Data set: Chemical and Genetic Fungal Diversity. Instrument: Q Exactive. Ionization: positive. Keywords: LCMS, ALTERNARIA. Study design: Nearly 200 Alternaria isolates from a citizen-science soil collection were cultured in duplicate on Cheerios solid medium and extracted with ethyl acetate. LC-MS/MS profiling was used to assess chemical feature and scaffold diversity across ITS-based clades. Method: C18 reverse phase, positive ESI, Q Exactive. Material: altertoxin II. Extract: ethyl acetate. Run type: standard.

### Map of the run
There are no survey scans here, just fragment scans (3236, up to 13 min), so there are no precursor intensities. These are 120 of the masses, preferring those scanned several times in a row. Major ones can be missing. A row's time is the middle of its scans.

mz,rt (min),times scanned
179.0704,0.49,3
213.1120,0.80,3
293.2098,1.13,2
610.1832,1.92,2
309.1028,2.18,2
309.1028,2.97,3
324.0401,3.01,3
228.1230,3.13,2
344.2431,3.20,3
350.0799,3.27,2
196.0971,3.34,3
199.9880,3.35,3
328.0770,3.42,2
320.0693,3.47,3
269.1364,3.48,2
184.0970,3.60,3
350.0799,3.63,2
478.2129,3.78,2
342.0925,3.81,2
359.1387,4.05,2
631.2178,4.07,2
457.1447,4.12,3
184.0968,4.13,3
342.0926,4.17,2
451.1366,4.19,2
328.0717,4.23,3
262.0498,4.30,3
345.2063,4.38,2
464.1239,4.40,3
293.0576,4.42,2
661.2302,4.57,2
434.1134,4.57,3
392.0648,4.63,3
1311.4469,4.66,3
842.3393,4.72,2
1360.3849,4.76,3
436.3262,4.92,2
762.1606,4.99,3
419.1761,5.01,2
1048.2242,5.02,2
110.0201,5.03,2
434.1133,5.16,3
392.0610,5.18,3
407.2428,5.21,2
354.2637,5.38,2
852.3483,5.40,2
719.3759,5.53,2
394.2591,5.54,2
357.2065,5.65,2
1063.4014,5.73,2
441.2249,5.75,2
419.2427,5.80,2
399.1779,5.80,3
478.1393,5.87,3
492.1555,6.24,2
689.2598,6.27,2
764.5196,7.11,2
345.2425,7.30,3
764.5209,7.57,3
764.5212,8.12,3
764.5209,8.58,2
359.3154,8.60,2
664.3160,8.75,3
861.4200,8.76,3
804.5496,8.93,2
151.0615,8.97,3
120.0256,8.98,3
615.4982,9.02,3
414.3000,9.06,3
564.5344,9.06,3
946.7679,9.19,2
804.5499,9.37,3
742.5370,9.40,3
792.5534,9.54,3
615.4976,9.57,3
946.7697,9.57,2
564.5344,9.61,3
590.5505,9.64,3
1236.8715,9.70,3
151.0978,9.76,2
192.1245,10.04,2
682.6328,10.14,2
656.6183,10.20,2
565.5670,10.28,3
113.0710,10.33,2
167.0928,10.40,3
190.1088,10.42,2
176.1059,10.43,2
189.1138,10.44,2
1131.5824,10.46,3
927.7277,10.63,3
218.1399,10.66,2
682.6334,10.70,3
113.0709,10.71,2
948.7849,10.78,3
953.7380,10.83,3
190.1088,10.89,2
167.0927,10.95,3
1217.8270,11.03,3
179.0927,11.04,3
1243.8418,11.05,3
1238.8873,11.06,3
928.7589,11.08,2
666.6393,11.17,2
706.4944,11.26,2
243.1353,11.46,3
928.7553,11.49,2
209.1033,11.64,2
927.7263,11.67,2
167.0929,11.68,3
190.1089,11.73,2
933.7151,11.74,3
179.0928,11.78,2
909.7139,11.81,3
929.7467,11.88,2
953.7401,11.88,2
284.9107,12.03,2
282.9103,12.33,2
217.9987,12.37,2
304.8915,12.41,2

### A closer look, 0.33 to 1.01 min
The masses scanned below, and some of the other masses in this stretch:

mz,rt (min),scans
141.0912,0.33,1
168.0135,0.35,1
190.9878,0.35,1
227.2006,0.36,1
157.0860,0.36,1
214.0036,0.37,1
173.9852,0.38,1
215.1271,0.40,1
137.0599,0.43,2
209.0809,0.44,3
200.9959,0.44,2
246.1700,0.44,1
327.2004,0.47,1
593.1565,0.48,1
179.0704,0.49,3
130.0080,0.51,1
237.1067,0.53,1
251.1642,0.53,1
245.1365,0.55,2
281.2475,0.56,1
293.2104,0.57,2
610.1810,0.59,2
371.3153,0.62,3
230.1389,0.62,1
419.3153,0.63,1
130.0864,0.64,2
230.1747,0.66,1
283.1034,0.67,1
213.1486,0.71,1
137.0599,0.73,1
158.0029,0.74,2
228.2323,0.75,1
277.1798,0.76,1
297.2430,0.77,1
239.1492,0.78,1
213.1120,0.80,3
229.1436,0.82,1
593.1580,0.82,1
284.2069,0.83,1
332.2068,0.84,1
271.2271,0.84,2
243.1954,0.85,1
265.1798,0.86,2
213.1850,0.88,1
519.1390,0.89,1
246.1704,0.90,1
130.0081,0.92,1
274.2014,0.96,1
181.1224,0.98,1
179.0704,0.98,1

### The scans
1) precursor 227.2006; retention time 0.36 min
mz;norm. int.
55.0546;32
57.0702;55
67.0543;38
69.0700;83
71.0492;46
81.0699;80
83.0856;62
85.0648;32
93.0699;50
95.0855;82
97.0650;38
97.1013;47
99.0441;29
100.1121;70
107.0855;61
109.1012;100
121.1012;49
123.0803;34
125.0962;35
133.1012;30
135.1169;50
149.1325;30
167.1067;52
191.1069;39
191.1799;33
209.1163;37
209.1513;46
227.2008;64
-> Peaks explained: 109.1012 C8H13+, 95.0855 C7H11+, 81.0699 C6H9+, 69.0700 C5H9+. C14H27O2+; most likely C14H26O2 as [M+H]+. No structure assigned.

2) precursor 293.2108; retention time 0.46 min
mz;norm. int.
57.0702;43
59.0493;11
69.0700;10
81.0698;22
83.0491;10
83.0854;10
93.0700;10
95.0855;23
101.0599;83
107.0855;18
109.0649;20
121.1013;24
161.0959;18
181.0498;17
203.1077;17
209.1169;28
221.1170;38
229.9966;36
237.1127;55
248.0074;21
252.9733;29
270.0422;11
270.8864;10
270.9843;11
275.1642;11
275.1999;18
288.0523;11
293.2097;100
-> Losses from the precursor: H2O to 275.1999. Best ion formula, uncertain: C18H29O3+. The call may need more than this one scan.

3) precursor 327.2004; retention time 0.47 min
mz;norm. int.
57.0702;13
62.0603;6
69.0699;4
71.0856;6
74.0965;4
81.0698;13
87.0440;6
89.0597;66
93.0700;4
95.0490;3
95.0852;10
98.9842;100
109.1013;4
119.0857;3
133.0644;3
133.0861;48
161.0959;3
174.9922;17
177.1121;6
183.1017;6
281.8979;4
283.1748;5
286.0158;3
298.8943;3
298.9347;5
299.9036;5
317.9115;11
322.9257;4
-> Assigned ions: 133.0861 C6H13O3+, 89.0597 C4H9O2+, 81.0698 C6H9+, 57.0702 C4H9+. Ion formula C14H31O8+; adduct and structure open.

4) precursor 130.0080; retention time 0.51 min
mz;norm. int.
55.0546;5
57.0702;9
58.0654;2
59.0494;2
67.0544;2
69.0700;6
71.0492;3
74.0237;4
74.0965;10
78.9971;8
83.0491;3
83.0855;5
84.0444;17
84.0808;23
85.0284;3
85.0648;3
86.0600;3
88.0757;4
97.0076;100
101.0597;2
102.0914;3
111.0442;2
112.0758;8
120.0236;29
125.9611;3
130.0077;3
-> Formula: undetermined. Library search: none.

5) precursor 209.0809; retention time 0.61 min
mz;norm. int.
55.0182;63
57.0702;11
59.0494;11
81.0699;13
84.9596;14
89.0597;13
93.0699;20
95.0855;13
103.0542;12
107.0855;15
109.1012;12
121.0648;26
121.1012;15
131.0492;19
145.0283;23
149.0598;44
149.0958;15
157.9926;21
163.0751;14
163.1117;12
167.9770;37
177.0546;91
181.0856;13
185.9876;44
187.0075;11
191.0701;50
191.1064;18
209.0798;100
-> Assigned ions: 191.0701 C11H11O3+, 177.0546 C10H9O3+, 149.0598 C9H9O2+, 145.0283 C9H5O2+, 121.0648 C8H9O+, 55.0182 C3H3O+. Ion formula C11H13O4+; adduct and structure open.

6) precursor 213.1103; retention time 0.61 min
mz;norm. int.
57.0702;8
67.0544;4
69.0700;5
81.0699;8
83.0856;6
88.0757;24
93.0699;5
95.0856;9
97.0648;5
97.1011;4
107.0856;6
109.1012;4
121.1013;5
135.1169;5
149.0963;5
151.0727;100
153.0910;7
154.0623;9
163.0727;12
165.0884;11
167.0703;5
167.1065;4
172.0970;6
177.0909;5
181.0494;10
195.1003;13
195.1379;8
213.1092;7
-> Losses from the precursor: H2O to 195.1003. Small ions: 172.0970 C8H14NO3+, 95.0856 C7H11+, 88.0757 C4H10NO+, 81.0699 C6H9+, 57.0702 C4H9+. Formula: undetermined. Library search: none.

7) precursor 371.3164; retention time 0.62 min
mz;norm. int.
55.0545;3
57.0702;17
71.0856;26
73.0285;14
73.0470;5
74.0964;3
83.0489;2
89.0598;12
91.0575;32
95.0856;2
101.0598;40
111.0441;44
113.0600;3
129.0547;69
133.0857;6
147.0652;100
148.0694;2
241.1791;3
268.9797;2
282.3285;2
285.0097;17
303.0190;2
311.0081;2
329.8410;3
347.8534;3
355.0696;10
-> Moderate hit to Di(2-ethylhexyl) adipate, CCCCC(CC)COC(=O)CCCCC(=O)OCC(CC)CCCC; C22H42O4 as [M+H]+. The formula is firmer than the structure.

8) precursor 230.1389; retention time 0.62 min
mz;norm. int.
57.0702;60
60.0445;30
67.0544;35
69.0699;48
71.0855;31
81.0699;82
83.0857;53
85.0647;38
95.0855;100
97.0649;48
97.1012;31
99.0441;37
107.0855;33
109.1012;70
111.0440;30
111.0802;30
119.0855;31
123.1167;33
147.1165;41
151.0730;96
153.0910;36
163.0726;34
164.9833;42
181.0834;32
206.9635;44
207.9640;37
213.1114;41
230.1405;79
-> Losses from the precursor: NH3 to 213.1114. Small ions: 109.1012 C8H13+, 95.0855 C7H11+, 83.0857 C6H11+, 81.0699 C6H9+, 57.0702 C4H9+. Formula: undetermined. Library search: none.

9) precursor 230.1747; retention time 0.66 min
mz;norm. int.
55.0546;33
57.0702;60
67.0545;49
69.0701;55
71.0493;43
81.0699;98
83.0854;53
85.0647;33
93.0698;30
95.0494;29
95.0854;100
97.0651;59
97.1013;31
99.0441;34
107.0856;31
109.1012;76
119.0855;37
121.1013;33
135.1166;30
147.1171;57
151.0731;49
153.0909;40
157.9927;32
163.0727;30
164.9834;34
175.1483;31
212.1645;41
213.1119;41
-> Ion formula C12H24NO3+; adduct and structure open.

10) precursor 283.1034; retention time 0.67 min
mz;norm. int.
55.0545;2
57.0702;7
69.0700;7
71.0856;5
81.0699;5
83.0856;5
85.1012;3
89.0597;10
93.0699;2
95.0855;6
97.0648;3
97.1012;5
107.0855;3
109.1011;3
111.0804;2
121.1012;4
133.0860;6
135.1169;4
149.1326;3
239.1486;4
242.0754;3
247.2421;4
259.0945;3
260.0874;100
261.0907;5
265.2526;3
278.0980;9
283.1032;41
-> Best ion formula, uncertain: C11H15N4O5+. The call may need more than this one scan. Much of the strong signal is not assigned to this ion.

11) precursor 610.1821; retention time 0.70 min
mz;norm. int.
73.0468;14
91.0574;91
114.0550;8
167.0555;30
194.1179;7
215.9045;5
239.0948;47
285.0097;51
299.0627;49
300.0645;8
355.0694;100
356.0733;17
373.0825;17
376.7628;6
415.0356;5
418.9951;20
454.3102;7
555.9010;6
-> Likely siloxane background ion.

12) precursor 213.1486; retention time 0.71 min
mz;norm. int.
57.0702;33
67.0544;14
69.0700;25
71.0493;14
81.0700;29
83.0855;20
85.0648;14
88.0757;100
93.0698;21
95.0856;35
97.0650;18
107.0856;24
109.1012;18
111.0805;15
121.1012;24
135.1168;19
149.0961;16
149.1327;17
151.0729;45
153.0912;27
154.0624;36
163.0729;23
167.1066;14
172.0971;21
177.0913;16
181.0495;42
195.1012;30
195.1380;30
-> Losses from the precursor: H2O to 195.1380, C2H6O to 167.1066, CH2O2 + H2O to 149.1327. Assigned ions: 95.0856 C7H11+, 57.0702 C4H9+. C12H21O3+; most likely C12H20O3 as [M+H]+. No structure assigned.

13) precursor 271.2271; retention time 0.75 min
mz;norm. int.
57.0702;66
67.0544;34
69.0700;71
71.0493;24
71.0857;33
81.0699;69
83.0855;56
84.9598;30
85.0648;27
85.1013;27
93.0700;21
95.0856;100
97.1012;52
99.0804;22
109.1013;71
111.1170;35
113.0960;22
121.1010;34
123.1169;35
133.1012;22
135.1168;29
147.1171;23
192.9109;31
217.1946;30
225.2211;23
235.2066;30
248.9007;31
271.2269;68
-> Fragment formulas: 109.1013 C8H13+, 95.0856 C7H11+. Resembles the [M+H]+ spectrum of FA 18:2;O (m/z 297.2424); the precursor differs by -C2H2. Likely C16H30O3, observed as [M+H]+. The scaffold is a hypothesis.

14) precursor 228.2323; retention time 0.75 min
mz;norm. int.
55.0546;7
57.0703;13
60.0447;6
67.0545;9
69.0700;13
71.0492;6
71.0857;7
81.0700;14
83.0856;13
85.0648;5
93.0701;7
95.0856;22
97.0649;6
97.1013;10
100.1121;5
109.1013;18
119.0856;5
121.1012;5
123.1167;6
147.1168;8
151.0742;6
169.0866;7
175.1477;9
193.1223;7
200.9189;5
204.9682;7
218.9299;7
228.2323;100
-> Assigned product ions: 109.1013 C8H13+, 95.0856 C7H11+, 81.0700 C6H9+, 69.0700 C5H9+. Best ion formula, uncertain: C14H30NO+.
Structure candidates for C14H29NO [M+H]+, most likely first:
Tetradecanamide, CCCCCCCCCCCCCC(N)=O: 10%
not listed: 90%

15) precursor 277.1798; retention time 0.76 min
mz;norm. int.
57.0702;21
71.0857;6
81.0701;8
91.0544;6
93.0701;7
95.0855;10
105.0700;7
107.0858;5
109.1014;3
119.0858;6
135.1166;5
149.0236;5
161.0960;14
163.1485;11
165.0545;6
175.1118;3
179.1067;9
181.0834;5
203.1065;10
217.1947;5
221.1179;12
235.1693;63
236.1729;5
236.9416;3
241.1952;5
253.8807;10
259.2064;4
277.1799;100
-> Fragment formulas: 235.1693 C15H23O2+, 161.0960 C11H13O+, 57.0702 C4H9+. Ion formula C17H25O3+; adduct and structure open.

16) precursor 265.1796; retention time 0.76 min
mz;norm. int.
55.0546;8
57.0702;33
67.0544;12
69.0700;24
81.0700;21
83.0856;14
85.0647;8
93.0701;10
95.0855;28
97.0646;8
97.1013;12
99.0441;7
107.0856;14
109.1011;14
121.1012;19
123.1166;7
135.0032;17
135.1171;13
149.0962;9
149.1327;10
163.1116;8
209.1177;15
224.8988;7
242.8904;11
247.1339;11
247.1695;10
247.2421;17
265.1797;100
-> Peaks explained: 95.0855 C7H11+, 81.0700 C6H9+, 69.0700 C5H9+, 57.0702 C4H9+. Ion formula C16H25O3+; adduct and structure open.

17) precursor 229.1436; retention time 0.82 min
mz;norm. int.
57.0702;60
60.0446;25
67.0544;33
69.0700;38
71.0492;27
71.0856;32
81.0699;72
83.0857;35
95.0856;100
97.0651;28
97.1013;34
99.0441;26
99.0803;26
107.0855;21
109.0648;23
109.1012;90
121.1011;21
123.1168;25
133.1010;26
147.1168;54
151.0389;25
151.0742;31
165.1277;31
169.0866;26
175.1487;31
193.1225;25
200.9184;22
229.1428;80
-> Fragments: 109.1012 C8H13+, 95.0856 C7H11+, 81.0699 C6H9+. C12H21O4+; most likely C12H20O4 as [M+H]+. No structure assigned.

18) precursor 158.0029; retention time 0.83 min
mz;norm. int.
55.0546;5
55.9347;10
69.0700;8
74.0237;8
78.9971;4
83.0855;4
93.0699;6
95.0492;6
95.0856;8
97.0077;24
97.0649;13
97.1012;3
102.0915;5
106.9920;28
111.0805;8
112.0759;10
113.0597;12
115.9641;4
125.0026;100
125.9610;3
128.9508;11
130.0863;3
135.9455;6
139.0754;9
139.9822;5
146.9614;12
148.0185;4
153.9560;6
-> Formula: undetermined. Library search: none.

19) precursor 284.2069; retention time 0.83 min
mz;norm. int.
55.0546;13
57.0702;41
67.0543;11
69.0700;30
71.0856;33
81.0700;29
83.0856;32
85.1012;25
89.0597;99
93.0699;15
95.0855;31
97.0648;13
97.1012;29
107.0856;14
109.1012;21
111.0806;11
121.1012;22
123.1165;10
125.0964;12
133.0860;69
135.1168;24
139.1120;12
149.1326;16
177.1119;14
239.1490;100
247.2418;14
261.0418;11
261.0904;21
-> Losses from the precursor: C2H7N to 239.1490. Fragment formulas: 239.1490 C10H23O6+, 89.0597 C4H9O2+. C12H30NO6+; most likely C12H26O6 as [M+NH4]+. No structure assigned.
Structure candidates for C12H26O6 [M+NH4]+, most likely first:
3,6,9,12,15-Pentaoxaheptadecan-1-ol, CCOCCOCCOCCOCCOCCO: 11%
not listed: 89%

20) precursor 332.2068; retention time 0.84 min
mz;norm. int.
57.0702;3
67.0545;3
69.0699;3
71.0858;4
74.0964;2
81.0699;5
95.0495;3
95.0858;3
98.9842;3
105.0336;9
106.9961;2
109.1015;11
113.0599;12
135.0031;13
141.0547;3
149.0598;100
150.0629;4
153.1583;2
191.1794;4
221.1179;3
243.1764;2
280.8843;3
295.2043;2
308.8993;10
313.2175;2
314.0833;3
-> Best ion formula, uncertain: C16H30NO6+. This scan alone may not settle the call.

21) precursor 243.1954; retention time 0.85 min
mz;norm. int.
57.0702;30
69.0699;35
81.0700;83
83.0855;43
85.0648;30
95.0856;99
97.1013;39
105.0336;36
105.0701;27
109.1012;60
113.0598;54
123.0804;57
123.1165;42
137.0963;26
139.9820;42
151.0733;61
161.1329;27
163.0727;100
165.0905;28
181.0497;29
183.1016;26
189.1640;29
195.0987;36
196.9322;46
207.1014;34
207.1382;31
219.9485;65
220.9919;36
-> Losses from the precursor: 3 H2O to 189.1640. Assigned ions: 109.1012 C8H13+, 95.0856 C7H11+, 81.0700 C6H9+. C14H27O3+; most likely C14H26O3 as [M+H]+. No structure assigned.

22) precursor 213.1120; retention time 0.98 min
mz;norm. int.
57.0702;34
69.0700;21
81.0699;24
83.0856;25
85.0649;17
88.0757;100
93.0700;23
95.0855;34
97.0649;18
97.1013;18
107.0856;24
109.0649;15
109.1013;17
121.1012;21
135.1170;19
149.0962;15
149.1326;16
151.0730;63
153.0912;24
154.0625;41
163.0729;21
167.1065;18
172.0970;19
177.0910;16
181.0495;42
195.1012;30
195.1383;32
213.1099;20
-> Losses from the precursor: H2O to 195.1012, CH2O2 to 167.1065, C2H4O2 to 153.0912, C5H8O4 to 81.0699. Peaks explained: 195.1012 C11H15O3+, 95.0855 C7H11+, 57.0702 C4H9+. C11H17O4+; most likely C11H16O4 as [M+H]+. No structure assigned.

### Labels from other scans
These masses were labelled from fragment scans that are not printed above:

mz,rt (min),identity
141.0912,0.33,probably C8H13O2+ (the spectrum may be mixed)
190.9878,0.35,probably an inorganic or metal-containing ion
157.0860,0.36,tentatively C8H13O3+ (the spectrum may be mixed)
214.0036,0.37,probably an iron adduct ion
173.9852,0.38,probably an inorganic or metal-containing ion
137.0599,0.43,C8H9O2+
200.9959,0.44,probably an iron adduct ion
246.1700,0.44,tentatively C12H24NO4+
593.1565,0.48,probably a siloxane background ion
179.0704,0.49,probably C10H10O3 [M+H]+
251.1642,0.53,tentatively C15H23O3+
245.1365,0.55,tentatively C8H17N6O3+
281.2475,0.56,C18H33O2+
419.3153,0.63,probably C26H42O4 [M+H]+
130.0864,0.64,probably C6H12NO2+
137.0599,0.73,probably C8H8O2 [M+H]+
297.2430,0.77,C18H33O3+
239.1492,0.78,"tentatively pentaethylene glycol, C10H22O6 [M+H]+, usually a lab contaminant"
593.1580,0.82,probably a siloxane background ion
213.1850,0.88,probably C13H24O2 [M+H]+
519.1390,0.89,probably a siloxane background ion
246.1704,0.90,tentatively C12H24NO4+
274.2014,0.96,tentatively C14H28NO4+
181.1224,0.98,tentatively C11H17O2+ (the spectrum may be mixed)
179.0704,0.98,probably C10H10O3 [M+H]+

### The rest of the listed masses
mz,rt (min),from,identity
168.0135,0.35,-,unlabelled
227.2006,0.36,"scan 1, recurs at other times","probably C14H26O2 [M+H]+ (perhaps background, or a peak's tail)"
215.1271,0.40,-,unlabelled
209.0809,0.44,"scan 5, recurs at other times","C11H13O4+ (perhaps background, or a peak's tail)"
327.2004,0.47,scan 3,C14H31O8+
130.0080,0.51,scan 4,unlabelled
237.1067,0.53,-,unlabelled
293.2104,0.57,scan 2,tentatively C18H29O3+
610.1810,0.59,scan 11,probably a siloxane background ion
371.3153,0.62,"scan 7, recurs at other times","tentatively Di(2-ethylhexyl) adipate or an isomer, C22H42O4 [M+H]+, usually a lab contaminant (perhaps background, or a peak's tail)"
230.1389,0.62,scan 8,unlabelled
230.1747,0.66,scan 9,C12H24NO3+
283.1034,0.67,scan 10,tentatively C11H15N4O5+ (the spectrum may be mixed)
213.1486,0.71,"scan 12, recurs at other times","probably C12H20O3 [M+H]+ (perhaps background, or a peak's tail)"
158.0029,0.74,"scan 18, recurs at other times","unlabelled (perhaps background, or a peak's tail)"
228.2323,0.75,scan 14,tentatively C14H30NO+
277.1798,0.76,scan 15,C17H25O3+
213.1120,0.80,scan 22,probably C11H16O4 [M+H]+
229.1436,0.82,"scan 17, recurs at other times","probably C12H20O4 [M+H]+ (perhaps background, or a peak's tail)"
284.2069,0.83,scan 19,probably C12H26O6 [M+NH4]+
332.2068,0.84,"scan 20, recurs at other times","tentatively C16H30NO6+ (perhaps background, or a peak's tail)"
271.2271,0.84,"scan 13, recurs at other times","probably C16H30O3 [M+H]+ (perhaps background, or a peak's tail)"
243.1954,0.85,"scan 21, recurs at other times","probably C14H26O3 [M+H]+ (perhaps background, or a peak's tail)"
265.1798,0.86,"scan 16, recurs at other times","C16H25O3+ (perhaps background, or a peak's tail)"
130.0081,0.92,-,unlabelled